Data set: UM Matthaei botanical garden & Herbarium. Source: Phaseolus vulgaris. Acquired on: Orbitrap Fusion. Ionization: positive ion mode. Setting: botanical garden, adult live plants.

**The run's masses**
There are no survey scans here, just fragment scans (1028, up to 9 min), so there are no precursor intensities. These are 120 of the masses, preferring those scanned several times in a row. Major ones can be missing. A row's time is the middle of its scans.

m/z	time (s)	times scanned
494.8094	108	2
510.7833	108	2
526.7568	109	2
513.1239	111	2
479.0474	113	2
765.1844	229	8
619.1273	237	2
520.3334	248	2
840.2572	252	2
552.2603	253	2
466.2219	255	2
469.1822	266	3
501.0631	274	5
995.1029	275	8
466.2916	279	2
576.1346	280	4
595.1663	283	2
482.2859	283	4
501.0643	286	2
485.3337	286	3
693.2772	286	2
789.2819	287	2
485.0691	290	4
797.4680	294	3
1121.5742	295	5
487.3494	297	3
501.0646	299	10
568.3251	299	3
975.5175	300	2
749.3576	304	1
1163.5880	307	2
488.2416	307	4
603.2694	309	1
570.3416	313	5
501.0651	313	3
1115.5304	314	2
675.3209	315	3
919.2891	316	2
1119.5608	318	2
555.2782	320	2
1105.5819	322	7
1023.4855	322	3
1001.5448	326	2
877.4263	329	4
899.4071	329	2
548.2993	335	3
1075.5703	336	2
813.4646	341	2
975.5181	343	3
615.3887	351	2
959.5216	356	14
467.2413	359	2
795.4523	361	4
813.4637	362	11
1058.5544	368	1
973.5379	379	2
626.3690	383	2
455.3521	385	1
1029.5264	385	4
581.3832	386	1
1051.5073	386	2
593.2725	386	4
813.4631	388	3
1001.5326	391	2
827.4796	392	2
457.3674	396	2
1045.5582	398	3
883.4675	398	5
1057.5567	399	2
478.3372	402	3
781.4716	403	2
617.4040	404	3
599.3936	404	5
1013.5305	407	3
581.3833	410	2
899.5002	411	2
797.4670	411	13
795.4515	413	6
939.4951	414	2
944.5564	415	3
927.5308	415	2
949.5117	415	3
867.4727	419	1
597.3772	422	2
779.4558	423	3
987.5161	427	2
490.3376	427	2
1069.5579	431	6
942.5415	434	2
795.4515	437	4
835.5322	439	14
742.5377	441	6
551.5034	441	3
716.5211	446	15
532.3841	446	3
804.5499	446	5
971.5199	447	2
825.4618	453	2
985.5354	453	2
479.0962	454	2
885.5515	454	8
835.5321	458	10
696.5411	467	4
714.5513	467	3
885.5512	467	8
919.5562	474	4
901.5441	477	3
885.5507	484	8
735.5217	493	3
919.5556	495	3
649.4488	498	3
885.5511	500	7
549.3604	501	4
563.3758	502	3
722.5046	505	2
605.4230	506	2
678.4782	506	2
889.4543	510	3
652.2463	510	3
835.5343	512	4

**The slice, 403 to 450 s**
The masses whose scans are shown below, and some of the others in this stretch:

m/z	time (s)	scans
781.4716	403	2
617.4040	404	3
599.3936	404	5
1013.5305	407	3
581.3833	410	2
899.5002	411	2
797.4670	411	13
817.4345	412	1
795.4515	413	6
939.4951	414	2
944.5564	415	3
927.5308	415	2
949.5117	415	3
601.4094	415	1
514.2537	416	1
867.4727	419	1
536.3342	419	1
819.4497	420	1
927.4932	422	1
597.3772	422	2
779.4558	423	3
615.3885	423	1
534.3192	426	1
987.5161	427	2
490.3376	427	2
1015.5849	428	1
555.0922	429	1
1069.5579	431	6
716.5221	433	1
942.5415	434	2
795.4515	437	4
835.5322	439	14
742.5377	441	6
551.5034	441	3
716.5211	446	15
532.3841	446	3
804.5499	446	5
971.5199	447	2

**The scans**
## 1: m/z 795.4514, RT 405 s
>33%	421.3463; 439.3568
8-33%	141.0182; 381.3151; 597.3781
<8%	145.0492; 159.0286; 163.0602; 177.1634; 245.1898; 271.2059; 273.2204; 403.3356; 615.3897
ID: The ion is C42H67O14+.
Annotated peaks: 615.3897: C36H55O8+ (loss of C6H12O6); 597.3781: C36H53O7+ (loss of C6H14O7); 439.3568: C30H47O2+; 421.3463: C30H45O+; 403.3356: C30H43+; 381.3151: C27H41O+; 273.2204: C19H29O+; 271.2059: C19H27O+; 245.1898: C17H25O+; 163.0602: C6H11O5+; 141.0182: C6H5O4+

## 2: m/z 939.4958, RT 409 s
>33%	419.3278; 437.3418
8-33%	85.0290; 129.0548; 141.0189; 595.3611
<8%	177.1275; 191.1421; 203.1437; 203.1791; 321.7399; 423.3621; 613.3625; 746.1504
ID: The ion is C48H75O18+.
Annotated peaks: 595.3611: C36H51O7+; 437.3418: C30H45O2+; 423.3621: C30H47O+; 203.1791: C15H23+; 203.1437: C14H19O+; 191.1421: C13H19O+; 177.1275: C12H17O+; 141.0189: C6H5O4+; 129.0548: C6H9O3+; 85.0290: C4H5O2+

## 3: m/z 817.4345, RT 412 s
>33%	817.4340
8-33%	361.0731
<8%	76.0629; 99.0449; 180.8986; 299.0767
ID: The ion is C42H66NaO14+.
Annotated peaks: 817.4340: C42H66NaO14+ precursor; 361.0731: C12H18NaO11+; 299.0767: C13H15O8+; 99.0449: C5H7O2+
Structure candidates for C42H66O14 [M+Na]+, most likely first: CC1(C)CC(=O)C2(C)CCC3(C)C(=CCC4C5(C)CCC(OC6OC(C(=O)O)C(O)C(O)C6OC6OC(CO)C(O)C(O)C6O)C(C)(CO)C5CCC43C)C2C1 0.17; CC1(C)CCC2(C(=O)OC3OC(C(=O)O)C(O)C(O)C3OC3OC(CO)C(O)C(O)C3O)CCC3(C)C(=CCC4C5(C)CCC(O)C(C)(C)C5CCC43C)C2C1 0.07; none of these 0.76

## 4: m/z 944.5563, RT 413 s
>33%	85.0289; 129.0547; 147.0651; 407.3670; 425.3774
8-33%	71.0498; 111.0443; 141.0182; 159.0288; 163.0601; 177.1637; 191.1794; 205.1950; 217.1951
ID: [M+NH4]+ of C48H78O17; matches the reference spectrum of CC1OC(OC2C(OC3C(OC4CCC5(C)C(CCC6(C)C5CC=C5C7CC(C)(C)CC(O)C7(C)CCC56C)C4(C)C)OC(C(=O)O)C(O)C3O)OC(CO)C(O)C2O)C(O)C(O)C1O. A positional isomer or stereoisomer could give the same spectrum.
Annotated peaks: 425.3774: C30H49O+; 407.3670: C30H47+; 217.1951: C16H25+; 205.1950: C15H25+; 191.1794: C14H23+; 177.1637: C13H21+; 163.0601: C6H11O5+; 159.0288: C6H7O5+; 147.0651: C6H11O4+; 141.0182: C6H5O4+; 129.0547: C6H9O3+; 111.0443: C6H7O2+; 85.0289: C4H5O2+; 71.0498: C4H7O+

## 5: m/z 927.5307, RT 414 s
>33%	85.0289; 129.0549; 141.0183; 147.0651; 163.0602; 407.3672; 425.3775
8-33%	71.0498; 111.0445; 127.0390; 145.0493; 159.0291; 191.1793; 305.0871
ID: Elutes with scan 4, and the two masses fit one molecule, C48H78O17, as [M+NH4]+ there and [M+H]+ here. CC1OC(OC2C(OC3C(OC4CCC5(C)C(CCC6(C)C5CC=C5C7CC(C)(C)CC(O)C7(C)CCC56C)C4(C)C)OC(C(=O)O)C(O)C3O)OC(CO)C(O)C2O)C(O)C(O)C1O or a close isomer (C48H78O17, [M+H]+).
Annotated peaks: 425.3775: C30H49O+; 407.3672: C30H47+; 305.0871: C12H17O9+; 191.1793: C14H23+; 163.0602: C6H11O5+; 159.0291: C6H7O5+; 147.0651: C6H11O4+; 145.0493: C6H9O4+; 141.0183: C6H5O4+; 129.0549: C6H9O3+; 127.0390: C6H7O3+; 111.0445: C6H7O2+; 85.0289: C4H5O2+; 71.0498: C4H7O+
Structure candidates for C48H78O17 [M+H]+, most likely first: CC1OC(OC2C(OC3C(OC4CCC5(C)C(CCC6(C)C5CC=C5C7CC(C)(C)CC(O)C7(C)CCC56C)C4(C)C)OC(C(=O)O)C(O)C3O)OC(CO)C(O)C2O)C(O)C(O)C1O 0.26; none of these 0.74

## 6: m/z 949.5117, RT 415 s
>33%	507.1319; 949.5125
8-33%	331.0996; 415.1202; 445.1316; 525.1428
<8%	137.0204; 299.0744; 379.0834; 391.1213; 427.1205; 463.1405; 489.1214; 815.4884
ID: Appears at about the same time as scan 4, and together they fit one molecule, C48H78O17, as [M+NH4]+ there and [M+Na]+ here. Level 3: C48H78O17 | [M+Na]+ | CC1OC(OC2C(OC3C(OC4CCC5(C)C(CCC6(C)C5CC=C5C7CC(C)(C)CC(O)C7(C)CCC56C)C4(C)C)OC(C(=O)O)C(O)C3O)OC(CO)C(O)C2O)C(O)C(O)C1O or isomer.
Annotated peaks: 949.5125: C48H78NaO17+ precursor; 815.4884: C44H72NaO12+ (loss of C4H6O5); 445.1316: C17H26NaO12+; 427.1205: C17H24NaO11+; 415.1202: C16H24NaO11+; 391.1213: C14H24NaO11+; 379.0834: C12H20NaO12+; 331.0996: C12H20NaO9+; 299.0744: C11H16NaO8+; 137.0204: C5H6NaO3+

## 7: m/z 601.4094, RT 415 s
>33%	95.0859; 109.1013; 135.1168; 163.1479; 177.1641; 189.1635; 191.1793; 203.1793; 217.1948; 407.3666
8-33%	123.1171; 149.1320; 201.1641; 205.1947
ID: The ion is C36H57O7+.
Annotated peaks: 407.3666: C30H47+ (loss of C6H10O7); 217.1948: C16H25+; 205.1947: C15H25+; 203.1793: C15H23+; 201.1641: C15H21+; 191.1793: C14H23+; 189.1635: C14H21+; 177.1641: C13H21+; 163.1479: C12H19+; 149.1320: C11H17+; 135.1168: C10H15+; 123.1171: C9H15+; 109.1013: C8H13+; 95.0859: C7H11+
Structure candidates, most likely first: CC1(C)CCC2(C(=O)OC3OC(CO)C(O)C(O)C3O)CCC3(C)C(=CCC4C5(C)CCC(O)C(C)(C)C5CCC43C)C2C1 as [M+H-H2O]+ 0.26; Vitalboside A, CC1(C)CCC2(C(=O)O)CCC3(C)C(=CCC4C5(C)CCC(OC6OC(CO)C(O)C(O)C6O)C(C)(C)C5CCC43C)C2C1 as [M+H-H2O]+ 0.03; CC1(C)CCC2(C(=O)O)C(O)CC3(C)C(=CCC4C5(C)CCC(OC(=O)CC(C)(C)C(=O)O)C(C)(C)C5CCC43C)C2C1 as [M+H]+ 0.03; none of these 0.68

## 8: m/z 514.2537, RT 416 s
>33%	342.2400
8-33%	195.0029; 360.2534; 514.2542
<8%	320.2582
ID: Ion formula probably C23H42NNaO8P+. This ion alone may not settle the call.
Annotated peaks: 514.2542: C23H42NNaO8P+ precursor; 360.2534: C22H34NO3+; 195.0029: C3H9NaO6P+

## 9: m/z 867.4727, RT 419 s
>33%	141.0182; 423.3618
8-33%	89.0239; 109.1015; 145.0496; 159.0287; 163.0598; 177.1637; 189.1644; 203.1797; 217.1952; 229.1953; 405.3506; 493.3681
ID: The ion is C45H71O16+.
Annotated peaks: 493.3681: C33H49O3+; 423.3618: C30H47O+; 405.3506: C30H45+; 229.1953: C17H25+; 217.1952: C16H25+; 203.1797: C15H23+; 189.1644: C14H21+; 177.1637: C13H21+; 163.0598: C6H11O5+; 159.0287: C6H7O5+; 145.0496: C6H9O4+; 141.0182: C6H5O4+; 109.1015: C8H13+; 89.0239: C3H5O3+

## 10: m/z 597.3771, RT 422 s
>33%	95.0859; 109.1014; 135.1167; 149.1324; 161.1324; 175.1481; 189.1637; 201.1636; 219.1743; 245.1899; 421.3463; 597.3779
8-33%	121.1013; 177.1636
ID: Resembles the [M+H]+ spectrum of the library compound (CC(=O)OCC1(C)C(OC(C)=O)CCC2(C)CC3CCC4=C(CC(=O)C5C4(C)CCC(OC(C)=O)C5(C)C)CC3(C)CC21, m/z 599.3942); the precursor differs by -H2. Likely C36H52O7, observed as [M+H]+. Treat the relationship as a lead only.
Annotated peaks: 597.3779: C36H53O7+ precursor; 421.3463: C30H45O+ (loss of C6H8O6); 245.1899: C17H25O+; 219.1743: C15H23O+; 201.1636: C15H21+; 189.1637: C14H21+; 177.1636: C13H21+; 175.1481: C13H19+; 161.1324: C12H17+; 149.1324: C11H17+; 135.1167: C10H15+; 121.1013: C9H13+; 109.1014: C8H13+; 95.0859: C7H11+

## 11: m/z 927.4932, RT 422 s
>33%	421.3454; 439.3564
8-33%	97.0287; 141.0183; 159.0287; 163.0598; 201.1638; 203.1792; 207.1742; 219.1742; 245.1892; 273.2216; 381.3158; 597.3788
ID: Ion C47H75O18+, likely [M+H]+ of C47H74O18; structure open.
Annotated peaks: 597.3788: C36H53O7+; 439.3564: C30H47O2+; 421.3454: C30H45O+; 381.3158: C27H41O+; 273.2216: C19H29O+; 245.1892: C17H25O+; 219.1742: C15H23O+; 207.1742: C14H23O+; 203.1792: C15H23+; 201.1638: C15H21+; 163.0598: C6H11O5+; 159.0287: C6H7O5+; 141.0183: C6H5O4+; 97.0287: C5H5O2+

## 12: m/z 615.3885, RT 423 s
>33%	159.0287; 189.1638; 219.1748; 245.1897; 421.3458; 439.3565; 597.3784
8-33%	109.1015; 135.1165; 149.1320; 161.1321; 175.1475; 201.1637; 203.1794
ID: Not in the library, but it fragments like a known compound (CC(=O)OCC1(C)C(OC(C)=O)CCC2(C)CC3CCC4=C(CC(=O)C5C4(C)CCC(OC(C)=O)C5(C)C)CC3(C)CC21) offset by +15.9949 = +O. Likely C36H54O8, observed as [M+H]+. The formula is firmer than the structure.
Annotated peaks: 597.3784: C36H53O7+ (loss of H2O); 439.3565: C30H47O2+ (loss of C6H8O6); 421.3458: C30H45O+ (loss of C6H10O7); 245.1897: C17H25O+; 219.1748: C15H23O+; 203.1794: C15H23+; 201.1637: C15H21+; 189.1638: C14H21+; 175.1475: C13H19+; 161.1321: C12H17+; 149.1320: C11H17+; 135.1165: C10H15+; 109.1015: C8H13+

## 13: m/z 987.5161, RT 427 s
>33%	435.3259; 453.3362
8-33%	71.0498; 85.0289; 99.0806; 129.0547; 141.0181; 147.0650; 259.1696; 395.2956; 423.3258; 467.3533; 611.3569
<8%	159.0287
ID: Ion C49H79O20+, likely [M+H]+ of C49H78O20; structure open.
Annotated peaks: 611.3569: C36H51O8+; 467.3533: C31H47O3+; 453.3362: C30H45O3+; 435.3259: C30H43O2+; 423.3258: C29H43O2+; 395.2956: C27H39O2+; 259.1696: C17H23O2+; 159.0287: C6H7O5+; 147.0650: C6H11O4+; 141.0181: C6H5O4+; 129.0547: C6H9O3+; 99.0806: C6H11O+; 85.0289: C4H5O2+; 71.0498: C4H7O+

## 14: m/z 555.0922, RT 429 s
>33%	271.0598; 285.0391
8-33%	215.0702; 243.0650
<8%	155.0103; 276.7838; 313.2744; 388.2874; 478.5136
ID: Ion C30H19O11+, likely [M+H]+ of C30H18O11; structure open.
Annotated peaks: 285.0391: C15H9O6+; 271.0598: C15H11O5+; 243.0650: C14H11O4+
Structure candidates for C30H18O11 [M+H]+, most likely first: O=c1c(-c2ccc(Oc3cc(-c4coc5cc(O)cc(O)c5c4=O)ccc3O)c(O)c2)coc2cc(O)cc(O)c12 (in silico) 0.13; O=c1cc(-c2ccc(O)c(Oc3c(O)cc4oc(-c5ccc(O)cc5)cc(=O)c4c3O)c2)oc2cc(O)cc(O)c12 0.08; none of these 0.79

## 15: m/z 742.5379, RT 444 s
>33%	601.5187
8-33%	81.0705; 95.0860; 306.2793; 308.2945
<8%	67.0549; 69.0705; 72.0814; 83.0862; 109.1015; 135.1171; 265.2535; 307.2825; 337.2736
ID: PE 36:3, C41H76NO8P, [M+H]+; phosphatidylethanolamine by its class-specific fragments.
Annotated peaks: 601.5187: C39H69O4+ (loss of C2H8NO4P); 337.2736: C21H37O3+; 308.2945: C20H38NO+; 306.2793: C20H36NO+; 265.2535: C18H33O+; 135.1171: C10H15+; 109.1015: C8H13+; 95.0860: C7H11+; 83.0862: C6H11+; 81.0705: C6H9+; 72.0814: C4H10N+; 69.0705: C5H9+; 67.0549: C5H7+

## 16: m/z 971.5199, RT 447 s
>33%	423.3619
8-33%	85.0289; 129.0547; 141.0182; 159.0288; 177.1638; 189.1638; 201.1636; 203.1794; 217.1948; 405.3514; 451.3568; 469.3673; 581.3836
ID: Ion C49H79O19+, likely [M+H]+ of C49H78O19; structure open.
Annotated peaks: 581.3836: C36H53O6+; 469.3673: C31H49O3+; 451.3568: C31H47O2+; 423.3619: C30H47O+; 405.3514: C30H45+; 217.1948: C16H25+; 203.1794: C15H23+; 201.1636: C15H21+; 189.1638: C14H21+; 177.1638: C13H21+; 159.0288: C6H7O5+; 141.0182: C6H5O4+; 129.0547: C6H9O3+; 85.0289: C4H5O2+

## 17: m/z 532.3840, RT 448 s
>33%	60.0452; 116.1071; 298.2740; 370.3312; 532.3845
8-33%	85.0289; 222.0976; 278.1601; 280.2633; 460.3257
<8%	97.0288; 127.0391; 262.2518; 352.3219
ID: Ion formula probably C28H54NO8+.
Annotated peaks: 532.3845: C28H54NO8+ precursor; 460.3257: C24H46NO7+ (loss of C4H8O); 370.3312: C22H44NO3+ (loss of C6H10O5); 352.3219: C22H42NO2+ (loss of C6H12O6); 298.2740: C18H36NO2+; 280.2633: C18H34NO+; 278.1601: C12H24NO6+; 262.2518: C18H32N+; 222.0976: C8H16NO6+; 127.0391: C6H7O3+; 116.1071: C6H14NO+; 97.0288: C5H5O2+; 85.0289: C4H5O2+; 60.0452: C2H6NO+

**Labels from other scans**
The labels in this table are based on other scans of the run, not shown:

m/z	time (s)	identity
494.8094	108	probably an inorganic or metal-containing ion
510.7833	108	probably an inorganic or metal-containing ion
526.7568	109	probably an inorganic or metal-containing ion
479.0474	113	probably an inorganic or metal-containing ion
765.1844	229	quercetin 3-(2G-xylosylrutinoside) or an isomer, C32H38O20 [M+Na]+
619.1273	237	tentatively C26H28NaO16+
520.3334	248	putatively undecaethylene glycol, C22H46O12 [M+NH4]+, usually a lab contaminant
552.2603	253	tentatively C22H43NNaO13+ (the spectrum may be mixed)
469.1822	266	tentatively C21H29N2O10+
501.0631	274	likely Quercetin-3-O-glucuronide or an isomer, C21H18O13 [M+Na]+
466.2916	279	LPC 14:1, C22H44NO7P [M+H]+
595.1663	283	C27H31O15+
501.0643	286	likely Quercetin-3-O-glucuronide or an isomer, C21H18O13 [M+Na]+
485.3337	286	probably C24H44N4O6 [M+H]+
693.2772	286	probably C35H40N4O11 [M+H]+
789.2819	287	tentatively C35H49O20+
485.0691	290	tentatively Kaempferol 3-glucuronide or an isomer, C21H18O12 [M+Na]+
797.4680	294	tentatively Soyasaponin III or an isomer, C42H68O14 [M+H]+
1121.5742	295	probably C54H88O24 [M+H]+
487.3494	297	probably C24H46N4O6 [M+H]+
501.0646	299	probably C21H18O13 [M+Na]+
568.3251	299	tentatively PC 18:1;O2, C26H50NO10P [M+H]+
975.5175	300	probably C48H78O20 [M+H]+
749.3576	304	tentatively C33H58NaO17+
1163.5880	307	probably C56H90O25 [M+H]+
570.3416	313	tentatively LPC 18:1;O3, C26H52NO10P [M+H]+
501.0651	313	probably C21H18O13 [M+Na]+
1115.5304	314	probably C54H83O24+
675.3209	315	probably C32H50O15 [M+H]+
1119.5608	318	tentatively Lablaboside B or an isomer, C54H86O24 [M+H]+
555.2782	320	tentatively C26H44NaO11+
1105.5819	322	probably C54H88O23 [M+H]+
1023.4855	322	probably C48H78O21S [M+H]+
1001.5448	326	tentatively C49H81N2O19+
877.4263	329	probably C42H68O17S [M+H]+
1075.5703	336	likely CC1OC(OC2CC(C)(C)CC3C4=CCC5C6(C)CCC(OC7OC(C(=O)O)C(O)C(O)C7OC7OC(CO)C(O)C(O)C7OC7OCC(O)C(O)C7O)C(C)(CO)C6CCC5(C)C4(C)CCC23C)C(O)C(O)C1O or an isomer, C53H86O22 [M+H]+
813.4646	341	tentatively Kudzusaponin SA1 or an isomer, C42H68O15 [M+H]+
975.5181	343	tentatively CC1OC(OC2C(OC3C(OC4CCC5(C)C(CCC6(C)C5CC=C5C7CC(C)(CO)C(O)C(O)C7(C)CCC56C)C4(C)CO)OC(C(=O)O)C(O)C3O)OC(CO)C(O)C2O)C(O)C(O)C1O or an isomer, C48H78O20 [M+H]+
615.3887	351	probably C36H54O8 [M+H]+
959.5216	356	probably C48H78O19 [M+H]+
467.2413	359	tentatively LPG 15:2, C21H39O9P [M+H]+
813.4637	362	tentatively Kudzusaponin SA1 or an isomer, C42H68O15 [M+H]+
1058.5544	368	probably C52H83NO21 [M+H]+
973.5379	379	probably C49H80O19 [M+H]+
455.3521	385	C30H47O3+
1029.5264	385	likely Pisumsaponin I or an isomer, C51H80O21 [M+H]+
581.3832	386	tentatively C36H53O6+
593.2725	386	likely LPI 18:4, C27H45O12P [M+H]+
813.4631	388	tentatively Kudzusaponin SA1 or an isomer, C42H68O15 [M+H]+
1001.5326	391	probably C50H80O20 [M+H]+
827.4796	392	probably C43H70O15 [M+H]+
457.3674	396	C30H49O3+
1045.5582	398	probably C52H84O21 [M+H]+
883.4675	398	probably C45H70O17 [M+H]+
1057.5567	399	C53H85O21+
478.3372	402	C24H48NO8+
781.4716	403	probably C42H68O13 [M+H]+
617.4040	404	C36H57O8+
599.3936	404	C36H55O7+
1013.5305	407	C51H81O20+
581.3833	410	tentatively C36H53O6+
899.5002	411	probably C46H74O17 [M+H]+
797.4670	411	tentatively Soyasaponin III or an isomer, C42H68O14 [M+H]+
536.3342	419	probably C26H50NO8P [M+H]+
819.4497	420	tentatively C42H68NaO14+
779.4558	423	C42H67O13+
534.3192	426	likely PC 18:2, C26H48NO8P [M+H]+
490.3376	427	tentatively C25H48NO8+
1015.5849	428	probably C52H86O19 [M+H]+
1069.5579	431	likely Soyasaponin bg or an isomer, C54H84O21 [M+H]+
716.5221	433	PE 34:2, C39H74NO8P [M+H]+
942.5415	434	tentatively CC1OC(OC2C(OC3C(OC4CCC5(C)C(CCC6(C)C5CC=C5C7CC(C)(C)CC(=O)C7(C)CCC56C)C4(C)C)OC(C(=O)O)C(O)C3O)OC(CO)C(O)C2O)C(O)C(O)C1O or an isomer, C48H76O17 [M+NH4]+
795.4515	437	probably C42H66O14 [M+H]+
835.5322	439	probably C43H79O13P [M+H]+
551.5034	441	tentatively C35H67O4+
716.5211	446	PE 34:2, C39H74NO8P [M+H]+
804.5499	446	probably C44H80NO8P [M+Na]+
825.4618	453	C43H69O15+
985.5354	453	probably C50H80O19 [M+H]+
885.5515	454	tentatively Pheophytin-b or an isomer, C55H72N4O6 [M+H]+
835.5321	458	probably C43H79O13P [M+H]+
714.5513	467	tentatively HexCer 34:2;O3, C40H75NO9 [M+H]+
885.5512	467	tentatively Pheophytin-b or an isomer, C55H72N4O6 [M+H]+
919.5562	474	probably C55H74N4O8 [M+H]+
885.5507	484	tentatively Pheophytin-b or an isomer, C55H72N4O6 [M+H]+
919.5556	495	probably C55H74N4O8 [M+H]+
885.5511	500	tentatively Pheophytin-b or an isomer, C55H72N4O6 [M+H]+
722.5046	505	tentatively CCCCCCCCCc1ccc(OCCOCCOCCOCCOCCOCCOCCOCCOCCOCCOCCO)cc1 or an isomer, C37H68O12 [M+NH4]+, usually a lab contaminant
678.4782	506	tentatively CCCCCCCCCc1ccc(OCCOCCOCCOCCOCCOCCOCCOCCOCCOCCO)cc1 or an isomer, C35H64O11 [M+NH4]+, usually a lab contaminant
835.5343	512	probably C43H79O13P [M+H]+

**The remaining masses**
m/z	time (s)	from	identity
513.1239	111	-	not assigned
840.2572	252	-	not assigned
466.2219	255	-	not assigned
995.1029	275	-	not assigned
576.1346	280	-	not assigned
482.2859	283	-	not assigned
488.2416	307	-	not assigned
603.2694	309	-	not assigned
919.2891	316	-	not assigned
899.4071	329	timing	probably [M+Na]+ of the molecule that gives 877.4263 (C42H68O17S)
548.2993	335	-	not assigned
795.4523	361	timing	probably [M+H-H2O]+ of the molecule that gives 813.4637 (tentatively Kudzusaponin SA1 or an isomer)
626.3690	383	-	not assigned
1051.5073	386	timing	probably [M+Na]+ of the molecule that gives 1029.5264 (likely Pisumsaponin I or an isomer)
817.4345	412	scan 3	C42H66NaO14+
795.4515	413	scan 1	C42H67O14+
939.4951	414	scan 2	C48H75O18+
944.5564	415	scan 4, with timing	probably [M+NH4]+ of the molecule that gives 927.5308 (C48H78O17)
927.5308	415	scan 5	CC1OC(OC2C(OC3C(OC4CCC5(C)C(CCC6(C)C5CC=C5C7CC(C)(C)CC(O)C7(C)CCC56C)C4(C)C)OC(C(=O)O)C(O)C3O)OC(CO)C(O)C2O)C(O)C(O)C1O or an isomer, C48H78O17 [M+H]+
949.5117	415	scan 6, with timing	probably [M+Na]+ of the molecule that gives 927.5308 (C48H78O17)
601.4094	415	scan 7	C36H57O7+
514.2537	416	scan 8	tentatively C23H42NNaO8P+
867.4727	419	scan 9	C45H71O16+
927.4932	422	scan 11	probably C47H74O18 [M+H]+
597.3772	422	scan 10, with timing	probably [M+H-H2O]+ of the molecule that gives 615.3885 (C36H54O8)
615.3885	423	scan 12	probably C36H54O8 [M+H]+
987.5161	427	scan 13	probably C49H78O20 [M+H]+
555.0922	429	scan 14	probably C30H18O11 [M+H]+
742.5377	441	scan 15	PE 36:3, C41H76NO8P [M+H]+
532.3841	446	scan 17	tentatively C28H54NO8+
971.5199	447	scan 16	probably C49H78O19 [M+H]+
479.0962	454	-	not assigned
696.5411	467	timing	probably [M+H-H2O]+ of the molecule that gives 714.5513 (tentatively HexCer 34:2;O3)
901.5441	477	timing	probably [M+H-H2O]+ of the molecule that gives 919.5562 (C55H74N4O8)
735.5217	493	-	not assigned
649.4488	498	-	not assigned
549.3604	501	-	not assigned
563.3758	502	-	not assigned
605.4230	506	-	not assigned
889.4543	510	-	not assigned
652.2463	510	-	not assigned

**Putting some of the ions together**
- At 329 s, 2 masses probably come from one molecule, C42H68O17S: 877.4263 [M+H]+ and 899.4071 [M+Na]+.
- At 362 s, 2 masses probably come from one molecule, tentatively Kudzusaponin SA1 or an isomer (C42H68O15): 813.4637 [M+H]+ and 795.4523 [M+H-H2O]+.
- At 385 s, 2 masses probably come from one molecule, likely Pisumsaponin I or an isomer (C51H80O21): 1029.5264 [M+H]+ and 1051.5073 [M+Na]+.
- At 415 s, 3 masses probably come from one molecule, CC1OC(OC2C(OC3C(OC4CCC5(C)C(CCC6(C)C5CC=C5C7CC(C)(C)CC(O)C7(C)CCC56C)C4(C)C)OC(C(=O)O)C(O)C3O)OC(CO)C(O)C2O)C(O)C(O)C1O or an isomer (C48H78O17): 927.5308 [M+H]+, 949.5117 [M+Na]+ and 944.5564 [M+NH4]+.
- At 423 s, 2 masses probably come from one molecule, C36H54O8: 615.3885 [M+H]+ and 597.3772 [M+H-H2O]+.
- At 467 s, 2 masses probably come from one molecule, tentatively HexCer 34:2;O3 (C40H75NO9): 714.5513 [M+H]+ and 696.5411 [M+H-H2O]+.
- At 474 s, 2 masses probably come from one molecule, C55H74N4O8: 919.5562 [M+H]+ and 901.5441 [M+H-H2O]+.